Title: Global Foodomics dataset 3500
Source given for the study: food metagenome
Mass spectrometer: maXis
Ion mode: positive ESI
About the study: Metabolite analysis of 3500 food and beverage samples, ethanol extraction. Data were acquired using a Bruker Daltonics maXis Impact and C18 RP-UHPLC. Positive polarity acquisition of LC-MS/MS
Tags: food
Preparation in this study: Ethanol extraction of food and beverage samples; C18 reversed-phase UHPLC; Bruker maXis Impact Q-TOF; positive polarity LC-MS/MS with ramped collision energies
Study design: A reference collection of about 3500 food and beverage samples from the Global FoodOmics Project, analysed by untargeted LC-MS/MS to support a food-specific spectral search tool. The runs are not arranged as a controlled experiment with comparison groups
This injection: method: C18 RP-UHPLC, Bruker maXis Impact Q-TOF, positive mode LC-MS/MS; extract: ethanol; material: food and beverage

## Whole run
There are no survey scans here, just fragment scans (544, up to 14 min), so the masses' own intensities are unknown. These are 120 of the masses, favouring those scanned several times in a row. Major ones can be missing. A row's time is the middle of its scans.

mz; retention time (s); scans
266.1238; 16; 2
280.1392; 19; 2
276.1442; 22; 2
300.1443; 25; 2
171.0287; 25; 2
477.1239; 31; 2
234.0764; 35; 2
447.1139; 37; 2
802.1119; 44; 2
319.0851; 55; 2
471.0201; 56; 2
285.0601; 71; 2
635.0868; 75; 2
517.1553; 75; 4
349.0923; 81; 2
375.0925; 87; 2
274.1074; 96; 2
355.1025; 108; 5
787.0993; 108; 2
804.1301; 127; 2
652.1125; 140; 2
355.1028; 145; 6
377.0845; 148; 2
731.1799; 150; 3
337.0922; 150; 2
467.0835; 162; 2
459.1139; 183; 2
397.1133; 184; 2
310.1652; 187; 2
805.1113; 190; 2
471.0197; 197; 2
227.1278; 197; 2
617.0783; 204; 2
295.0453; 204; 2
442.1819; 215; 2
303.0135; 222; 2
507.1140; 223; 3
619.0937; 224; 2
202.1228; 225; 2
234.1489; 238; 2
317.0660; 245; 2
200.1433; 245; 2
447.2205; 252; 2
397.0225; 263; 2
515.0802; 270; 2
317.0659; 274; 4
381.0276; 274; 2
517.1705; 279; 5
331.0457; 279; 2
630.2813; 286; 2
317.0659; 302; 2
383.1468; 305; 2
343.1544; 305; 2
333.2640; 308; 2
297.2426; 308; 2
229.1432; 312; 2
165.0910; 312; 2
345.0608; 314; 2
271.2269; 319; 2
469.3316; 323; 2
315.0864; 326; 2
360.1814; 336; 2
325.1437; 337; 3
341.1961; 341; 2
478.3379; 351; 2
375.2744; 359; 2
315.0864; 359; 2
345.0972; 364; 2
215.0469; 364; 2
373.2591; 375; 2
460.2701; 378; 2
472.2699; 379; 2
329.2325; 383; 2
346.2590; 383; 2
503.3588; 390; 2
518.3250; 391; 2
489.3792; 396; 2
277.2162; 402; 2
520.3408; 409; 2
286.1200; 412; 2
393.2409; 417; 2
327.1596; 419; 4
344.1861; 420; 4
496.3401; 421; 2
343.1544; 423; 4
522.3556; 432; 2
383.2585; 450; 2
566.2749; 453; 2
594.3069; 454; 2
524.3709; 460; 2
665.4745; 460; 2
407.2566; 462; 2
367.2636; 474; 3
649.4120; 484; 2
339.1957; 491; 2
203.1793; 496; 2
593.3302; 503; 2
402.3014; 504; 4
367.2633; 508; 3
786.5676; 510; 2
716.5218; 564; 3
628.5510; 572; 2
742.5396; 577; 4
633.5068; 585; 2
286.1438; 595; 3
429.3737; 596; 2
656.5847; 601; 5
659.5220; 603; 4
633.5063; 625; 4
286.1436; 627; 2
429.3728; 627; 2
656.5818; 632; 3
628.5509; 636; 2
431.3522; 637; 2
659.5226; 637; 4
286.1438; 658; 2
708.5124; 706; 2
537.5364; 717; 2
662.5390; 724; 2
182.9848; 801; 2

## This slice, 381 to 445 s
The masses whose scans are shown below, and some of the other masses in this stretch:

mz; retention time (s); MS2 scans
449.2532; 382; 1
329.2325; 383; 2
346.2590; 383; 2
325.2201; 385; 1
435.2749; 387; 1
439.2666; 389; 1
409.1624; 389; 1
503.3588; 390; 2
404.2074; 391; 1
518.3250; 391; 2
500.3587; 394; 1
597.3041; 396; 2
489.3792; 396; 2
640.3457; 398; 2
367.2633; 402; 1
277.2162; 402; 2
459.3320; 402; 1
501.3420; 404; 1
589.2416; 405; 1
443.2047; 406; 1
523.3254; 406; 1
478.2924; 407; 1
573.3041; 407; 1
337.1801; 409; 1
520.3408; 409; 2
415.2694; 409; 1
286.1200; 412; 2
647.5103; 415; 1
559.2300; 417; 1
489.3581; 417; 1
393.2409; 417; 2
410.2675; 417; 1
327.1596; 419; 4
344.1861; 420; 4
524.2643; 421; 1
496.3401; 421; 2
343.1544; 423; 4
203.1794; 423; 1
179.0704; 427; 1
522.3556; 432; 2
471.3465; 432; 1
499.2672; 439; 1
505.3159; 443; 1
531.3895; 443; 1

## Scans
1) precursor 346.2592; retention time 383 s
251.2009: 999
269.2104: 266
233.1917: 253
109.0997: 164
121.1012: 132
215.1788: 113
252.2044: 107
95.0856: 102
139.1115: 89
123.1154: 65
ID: Likely formula C18H32O5 ([M+NH4]+, ion C18H36NO5+).
Fragment ions: 269.2104 C16H29O3+ (loss of C2H7NO2); 251.2009 C16H27O2+; 215.1788 C16H23+; 139.1115 C9H15O+; 121.1012 C9H13+; 95.0856 C7H11+
Structure candidates for C18H32O5 [M+NH4]+, most likely first: CC(=O)OCCCCCCCC(=O)CCCCCCCC(=O)O (in silico) 12%; none of these 88%

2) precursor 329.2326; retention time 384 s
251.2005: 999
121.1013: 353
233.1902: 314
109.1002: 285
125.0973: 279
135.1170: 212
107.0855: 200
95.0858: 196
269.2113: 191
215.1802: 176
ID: Comes out with scan 1, and together they fit one molecule, C18H32O5, as [M+NH4]+ there and [M+H]+ here. The ion is then C18H33O5+.
Fragment ions: 269.2113 C16H29O3+ (loss of C2H4O2); 251.2005 C16H27O2+ (loss of C2H6O3); 233.1902 C16H25O+; 215.1802 C16H23+; 135.1170 C10H15+; 121.1013 C9H13+; 109.1002 C8H13+; 107.0855 C8H11+; 95.0858 C7H11+
Structure candidates for C18H32O5 [M+H]+, most likely first: CC(=O)OCCCCCCCC(=O)CCCCCCCC(=O)O (in silico) 12%; CC(=O)OCCCCCCC(=O)CCCCCCCCC(=O)O (in silico) 3%; none of these 85%

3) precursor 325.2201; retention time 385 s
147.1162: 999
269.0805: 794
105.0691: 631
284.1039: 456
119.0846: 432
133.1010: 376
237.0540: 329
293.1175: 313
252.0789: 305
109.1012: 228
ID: Small ions: 147.1162 C11H15+, 133.1010 C10H13+, 109.1012 C8H13+, 105.0691 C8H9+.

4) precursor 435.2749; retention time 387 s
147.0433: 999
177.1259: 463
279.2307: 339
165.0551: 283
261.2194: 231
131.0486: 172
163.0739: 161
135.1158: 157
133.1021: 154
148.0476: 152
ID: Ion formula probably C25H39O6+.
Fragment ions: 279.2307 C18H31O2+; 165.0551 C9H9O3+; 147.0433 C9H7O2+; 135.1158 C10H15+; 131.0486 C9H7O+

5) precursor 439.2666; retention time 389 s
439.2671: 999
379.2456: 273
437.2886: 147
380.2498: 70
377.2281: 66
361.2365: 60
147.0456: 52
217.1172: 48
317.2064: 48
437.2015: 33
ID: Ion formula probably C22H40NaO7+.

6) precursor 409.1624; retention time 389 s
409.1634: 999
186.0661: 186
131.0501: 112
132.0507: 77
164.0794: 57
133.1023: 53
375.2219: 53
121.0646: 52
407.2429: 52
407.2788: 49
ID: Ion formula probably C22H26NaO6+. This ion alone may not settle the call.

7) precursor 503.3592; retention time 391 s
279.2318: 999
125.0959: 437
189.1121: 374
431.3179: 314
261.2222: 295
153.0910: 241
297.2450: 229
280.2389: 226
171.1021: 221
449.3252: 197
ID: Ion formula probably C27H51O8+.
Fragment ions: 449.3252 C27H45O5+ (loss of 3 H2O); 279.2318 C18H31O2+; 261.2222 C18H29O+; 189.1121 C9H17O4+; 171.1021 C9H15O3+; 153.0910 C9H13O2+; 125.0959 C8H13O+

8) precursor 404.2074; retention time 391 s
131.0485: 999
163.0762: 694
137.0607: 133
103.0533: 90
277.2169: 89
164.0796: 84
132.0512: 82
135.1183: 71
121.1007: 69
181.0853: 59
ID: Ion formula probably C22H30NO6+.
Fragment ions: 181.0853 C10H13O3+; 163.0762 C10H11O2+; 131.0485 C9H7O+; 121.1007 C9H13+; 103.0533 C8H7+

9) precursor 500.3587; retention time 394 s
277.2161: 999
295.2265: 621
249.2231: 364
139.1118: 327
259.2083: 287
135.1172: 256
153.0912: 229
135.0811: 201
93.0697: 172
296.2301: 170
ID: Ion formula probably C27H50NO7+.
Fragment ions: 295.2265 C18H31O3+; 277.2161 C18H29O2+; 153.0912 C9H13O2+; 139.1118 C9H15O+; 135.1172 C10H15+; 135.0811 C9H11O+; 93.0697 C7H9+

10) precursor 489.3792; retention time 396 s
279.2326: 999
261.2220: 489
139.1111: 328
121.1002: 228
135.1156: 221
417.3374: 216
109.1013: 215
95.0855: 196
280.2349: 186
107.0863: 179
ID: Small ions: 109.1013 C8H13+, 95.0855 C7H11+.

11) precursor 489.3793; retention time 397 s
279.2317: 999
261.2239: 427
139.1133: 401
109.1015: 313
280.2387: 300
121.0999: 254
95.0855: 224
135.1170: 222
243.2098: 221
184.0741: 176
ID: Small ions: 135.1170 C10H15+, 109.1015 C8H13+, 95.0855 C7H11+.

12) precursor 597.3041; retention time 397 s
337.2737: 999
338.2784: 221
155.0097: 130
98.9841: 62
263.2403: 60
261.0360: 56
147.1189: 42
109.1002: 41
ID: Tentatively the lipid LPI 18:2 (C27H49O12P, [M+H]+). This scan alone may not settle the call.
Fragment ions: 337.2737 C21H37O3+; 261.0360 C6H14O9P+; 155.0097 C3H8O5P+; 109.1002 C8H13+; 98.9841 H4O4P+

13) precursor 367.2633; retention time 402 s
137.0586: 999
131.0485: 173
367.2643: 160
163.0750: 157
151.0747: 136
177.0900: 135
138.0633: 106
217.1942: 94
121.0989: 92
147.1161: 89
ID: Small ions: 147.1161 C11H15+.

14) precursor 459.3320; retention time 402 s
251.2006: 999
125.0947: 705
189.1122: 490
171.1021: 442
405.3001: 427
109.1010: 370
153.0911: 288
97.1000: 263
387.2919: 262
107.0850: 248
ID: Precursor loses 3 H2O to 405.3001. Small ions: 171.1021 C9H15O3+, 109.1010 C8H13+, 107.0850 C8H11+.

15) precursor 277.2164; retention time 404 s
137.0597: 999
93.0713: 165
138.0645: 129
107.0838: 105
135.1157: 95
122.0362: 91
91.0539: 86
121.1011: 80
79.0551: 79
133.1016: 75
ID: The ion is C18H29O2+. This scan alone may not settle the call.
Fragment ions: 137.0597 C8H9O2+; 133.1016 C10H13+; 121.1011 C9H13+; 91.0539 C7H7+; 79.0551 C6H7+

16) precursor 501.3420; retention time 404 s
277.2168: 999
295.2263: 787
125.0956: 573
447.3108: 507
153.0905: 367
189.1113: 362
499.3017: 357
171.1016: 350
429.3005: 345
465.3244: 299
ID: Ion formula probably C27H49O8+.
Fragment ions: 447.3108 C27H43O5+ (loss of 3 H2O); 429.3005 C27H41O4+; 295.2263 C18H31O3+; 277.2168 C18H29O2+; 189.1113 C9H17O4+; 171.1016 C9H15O3+; 153.0905 C9H13O2+; 125.0956 C8H13O+
Structure candidates for C27H48O8 [M+H]+, most likely first: CC(CO)CCCC(C)C1C(O)C(O)C2C1(C)CCC1C3(C)CCC(O)C(O)C3C(O)C(O)C12O 38%; none of these 62%

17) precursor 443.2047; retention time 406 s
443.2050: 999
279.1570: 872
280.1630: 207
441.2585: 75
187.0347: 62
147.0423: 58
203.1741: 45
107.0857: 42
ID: The ion is C23H32NaO7+.
Fragment ions: 443.2050 precursor; 279.1570 C14H24NaO4+; 147.0423 C7H8NaO2+; 107.0857 C8H11+

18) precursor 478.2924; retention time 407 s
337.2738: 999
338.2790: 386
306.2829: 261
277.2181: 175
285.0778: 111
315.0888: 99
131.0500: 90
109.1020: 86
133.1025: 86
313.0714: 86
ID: lysophosphatidylethanolamine; LPE 18:2; C23H44NO7P; [M+H]+. The chain is known only by its carbons and double bonds.
Fragment ions: 337.2738 C21H37O3+; 131.0500 C9H7O+; 109.1020 C8H13+

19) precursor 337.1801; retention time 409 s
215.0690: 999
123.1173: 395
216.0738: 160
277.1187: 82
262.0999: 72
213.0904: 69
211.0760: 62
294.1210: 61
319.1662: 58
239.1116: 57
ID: Ion formula probably C22H25O3+. This scan alone may not settle the call.

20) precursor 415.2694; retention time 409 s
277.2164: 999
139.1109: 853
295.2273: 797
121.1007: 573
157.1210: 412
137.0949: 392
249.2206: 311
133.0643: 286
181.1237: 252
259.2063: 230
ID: Ion formula probably C22H39O7+.
Fragment ions: 295.2273 C18H31O3+; 277.2164 C18H29O2+; 249.2206 C17H29O+; 139.1109 C9H15O+; 133.0643 C9H9O+; 121.1007 C9H13+
Structure candidates for C22H38O7 [M+H]+, most likely first: CC(=O)CC(=O)OC(CC(O)CC(C)(C)C)CC1CC(CC(O)C(C)C)OC1=O 16%; CC(=O)OCC1OC(OC2C(COC(C)=O)OC(C)C(C)C2C)C(C)C(C)C1C 4%; none of these 80%

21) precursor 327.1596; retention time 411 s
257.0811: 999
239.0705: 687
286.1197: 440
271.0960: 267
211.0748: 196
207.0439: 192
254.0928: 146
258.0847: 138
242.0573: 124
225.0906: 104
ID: Likely formula C20H22O4 ([M+H]+, ion C20H23O4+).
Fragment ions: 286.1197 C17H18O4+•; 271.0960 C16H15O4+ (loss of C4H8); 257.0811 C15H13O4+ (loss of C5H10); 254.0928 C16H14O3+•; 242.0573 C14H10O4+•; 239.0705 C15H11O3+ (loss of C5H12O); 225.0906 C15H13O2+; 211.0748 C14H11O2+

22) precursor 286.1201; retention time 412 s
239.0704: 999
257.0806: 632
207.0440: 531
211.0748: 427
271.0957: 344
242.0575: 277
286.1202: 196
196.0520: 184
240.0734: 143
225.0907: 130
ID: Ranked ion formulas (unconfirmed): C13H21NO4P+ 0.53. The first would be C13H20NO4P as [M+H]+.

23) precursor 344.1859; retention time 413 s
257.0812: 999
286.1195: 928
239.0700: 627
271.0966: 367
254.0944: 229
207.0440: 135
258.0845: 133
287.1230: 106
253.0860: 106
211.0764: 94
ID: Comes out with scan 21, and together they fit one molecule, C20H22O4, as [M+H]+ there and [M+NH4]+ here. So this ion is probably C20H26NO4+.
Fragment ions: 286.1195 C17H18O4+•; 271.0966 C16H15O4+ (loss of C4H11N); 257.0812 C15H13O4+ (loss of C5H13N); 254.0944 C16H14O3+•
Structure candidates for C20H22O4 [M+NH4]+, most likely first: Dehydrodieugenol, C=CCc1cc(OC)c(O)c(-c2cc(CC=C)cc(OC)c2O)c1 49%; C=CCc1cc(OC)c(O)cc1-c1cc(O)c(OC)cc1CC=C 5%; C=CCc1cc(OC)c(O)c(-c2cc(CC=C)c(O)c(OC)c2)c1 5%; C=CCc1cc(O)c(O)c(-c2cc(CC=C)cc(OC)c2OC)c1 3%; C=CCc1cc(-c2cc(CC=C)c(O)c(OC)c2)cc(OC)c1O 3%; none of these 35%

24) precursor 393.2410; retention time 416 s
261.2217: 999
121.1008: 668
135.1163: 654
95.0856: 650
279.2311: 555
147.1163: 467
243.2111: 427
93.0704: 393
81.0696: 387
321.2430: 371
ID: Ranked ion formulas (unconfirmed): C26H33O3+ 0.32. Small ions: 147.1163 C11H15+, 135.1163 C10H15+, 121.1008 C9H13+, 95.0856 C7H11+, 93.0704 C7H9+, 81.0696 C6H9+.

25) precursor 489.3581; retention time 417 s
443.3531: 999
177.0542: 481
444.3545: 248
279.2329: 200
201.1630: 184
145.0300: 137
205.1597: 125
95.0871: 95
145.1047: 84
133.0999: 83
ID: Likely formula C30H48O5 ([M+H]+, ion C30H49O5+).
Fragment ions: 443.3531 C29H47O3+ (loss of CH2O2); 201.1630 C15H21+; 177.0542 C10H9O3+
Structure candidates for C30H48O5 [M+H]+, most likely first: euscaphic acid, CC1CCC2(C(=O)O)CCC3(C)C(=CCC4C5(C)CC(O)C(O)C(C)(C)C5CCC43C)C2C1(C)O 38%; none of these 62%

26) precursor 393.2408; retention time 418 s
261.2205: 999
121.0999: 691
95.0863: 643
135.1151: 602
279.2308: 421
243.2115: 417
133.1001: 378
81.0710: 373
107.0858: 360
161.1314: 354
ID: Small ions: 107.0858 C8H11+.

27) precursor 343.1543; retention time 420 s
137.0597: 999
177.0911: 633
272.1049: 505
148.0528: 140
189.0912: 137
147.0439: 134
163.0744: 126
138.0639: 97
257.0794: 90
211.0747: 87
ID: Likely formula C20H22O5 ([M+H]+, ion C20H23O5+).
Fragment ions: 272.1049 C16H16O4+•; 211.0747 C14H11O2+; 189.0912 C12H13O2+; 177.0911 C11H13O2+; 163.0744 C10H11O2+; 147.0439 C9H7O2+; 137.0597 C8H9O2+

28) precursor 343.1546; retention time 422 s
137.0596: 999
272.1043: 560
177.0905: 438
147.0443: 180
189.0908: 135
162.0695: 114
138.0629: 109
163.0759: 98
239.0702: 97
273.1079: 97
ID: Likely formula C20H22O5 ([M+H]+, ion C20H23O5+).
Fragment ions: 272.1043 C16H16O4+•; 239.0702 C15H11O3+; 189.0908 C12H13O2+; 177.0905 C11H13O2+; 163.0759 C10H11O2+; 147.0443 C9H7O2+; 137.0596 C8H9O2+

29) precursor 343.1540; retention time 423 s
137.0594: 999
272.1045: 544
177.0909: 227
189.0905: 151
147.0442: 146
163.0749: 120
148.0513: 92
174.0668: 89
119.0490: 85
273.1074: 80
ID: The ion is C20H23O5+.
Fragment ions: 272.1045 C16H16O4+•; 189.0905 C12H13O2+; 177.0909 C11H13O2+; 163.0749 C10H11O2+; 147.0442 C9H7O2+; 137.0594 C8H9O2+; 119.0490 C8H7O+

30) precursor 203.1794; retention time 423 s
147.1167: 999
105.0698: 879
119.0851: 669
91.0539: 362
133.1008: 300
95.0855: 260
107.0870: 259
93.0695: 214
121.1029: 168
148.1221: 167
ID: The ion is C15H23+.
Fragment ions: 147.1167 C11H15+ (loss of C4H8); 133.1008 C10H13+ (loss of C5H10); 119.0851 C9H11+ (loss of C6H12); 105.0698 C8H9+ (loss of C7H14); 95.0855 C7H11+; 93.0695 C7H9+; 91.0539 C7H7+

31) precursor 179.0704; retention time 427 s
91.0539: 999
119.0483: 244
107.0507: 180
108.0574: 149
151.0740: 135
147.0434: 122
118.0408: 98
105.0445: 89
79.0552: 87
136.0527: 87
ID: Likely formula C10H10O3 ([M+H]+, ion C10H11O3+).
Fragment ions: 147.0434 C9H7O2+ (loss of CH4O); 119.0483 C8H7O+ (loss of C2H4O2); 108.0574 C7H8O+•; 91.0539 C7H7+ (loss of C3H4O3)

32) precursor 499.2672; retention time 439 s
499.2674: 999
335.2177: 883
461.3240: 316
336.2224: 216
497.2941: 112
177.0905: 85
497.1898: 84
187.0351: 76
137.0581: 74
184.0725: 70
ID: Ion formula probably C27H40NaO7+.
Fragment ions: 499.2674 precursor; 335.2177 C18H32NaO4+; 177.0905 C11H13O2+; 137.0581 C6H10NaO2+

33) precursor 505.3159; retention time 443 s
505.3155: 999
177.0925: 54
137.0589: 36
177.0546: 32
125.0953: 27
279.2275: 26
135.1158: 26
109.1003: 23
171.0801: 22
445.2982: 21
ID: Ion formula probably C29H45O7+.

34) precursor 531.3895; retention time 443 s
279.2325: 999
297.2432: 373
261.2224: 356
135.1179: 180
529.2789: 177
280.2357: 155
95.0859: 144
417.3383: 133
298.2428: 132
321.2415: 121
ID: Small ions: 95.0859 C7H11+.

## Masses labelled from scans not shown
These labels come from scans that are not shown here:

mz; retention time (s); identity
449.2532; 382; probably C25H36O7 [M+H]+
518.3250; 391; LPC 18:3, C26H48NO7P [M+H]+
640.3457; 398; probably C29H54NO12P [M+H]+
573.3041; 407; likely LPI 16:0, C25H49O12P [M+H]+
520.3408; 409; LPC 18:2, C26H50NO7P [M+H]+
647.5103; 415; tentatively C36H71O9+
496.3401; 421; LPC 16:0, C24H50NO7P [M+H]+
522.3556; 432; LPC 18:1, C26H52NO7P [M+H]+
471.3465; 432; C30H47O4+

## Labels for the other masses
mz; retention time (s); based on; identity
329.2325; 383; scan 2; probably C18H32O5 [M+H]+
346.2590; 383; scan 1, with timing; probably [M+NH4]+ of the molecule that gives 329.2325 (C18H32O5)
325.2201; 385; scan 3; unassigned
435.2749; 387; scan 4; tentatively C25H39O6+
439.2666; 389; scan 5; tentatively C22H40NaO7+
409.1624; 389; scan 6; tentatively C22H26NaO6+
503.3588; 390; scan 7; tentatively C27H51O8+
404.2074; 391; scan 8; tentatively C22H30NO6+
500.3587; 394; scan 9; tentatively C27H50NO7+
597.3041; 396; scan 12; tentatively LPI 18:2, C27H49O12P [M+H]+
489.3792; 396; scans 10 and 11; unassigned
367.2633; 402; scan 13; unassigned
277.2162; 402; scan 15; probably C18H29O2+
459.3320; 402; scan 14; unassigned
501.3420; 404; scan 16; tentatively C27H49O8+
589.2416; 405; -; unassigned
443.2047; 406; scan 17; C23H32NaO7+
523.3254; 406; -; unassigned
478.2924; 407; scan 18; LPE 18:2, C23H44NO7P [M+H]+
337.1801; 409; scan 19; tentatively C22H25O3+
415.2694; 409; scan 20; tentatively C22H39O7+
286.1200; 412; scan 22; unassigned
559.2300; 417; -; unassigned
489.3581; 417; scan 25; probably C30H48O5 [M+H]+
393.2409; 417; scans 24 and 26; unassigned
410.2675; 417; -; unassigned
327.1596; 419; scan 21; probably C20H22O4 [M+H]+
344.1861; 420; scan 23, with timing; probably [M+NH4]+ of the molecule that gives 327.1596 (C20H22O4)
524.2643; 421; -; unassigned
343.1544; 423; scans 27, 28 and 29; probably C20H22O5 [M+H]+
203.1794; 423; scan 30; C15H23+
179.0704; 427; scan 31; probably C10H10O3 [M+H]+
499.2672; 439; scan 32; tentatively C27H40NaO7+
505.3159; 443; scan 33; tentatively C29H45O7+
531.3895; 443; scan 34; unassigned

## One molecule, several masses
- At 383 s, 2 masses probably come from one molecule, C18H32O5: 329.2325 [M+H]+ and 346.2590 [M+NH4]+.
- At 419 s, 2 masses probably come from one molecule, C20H22O4: 327.1596 [M+H]+ and 344.1861 [M+NH4]+.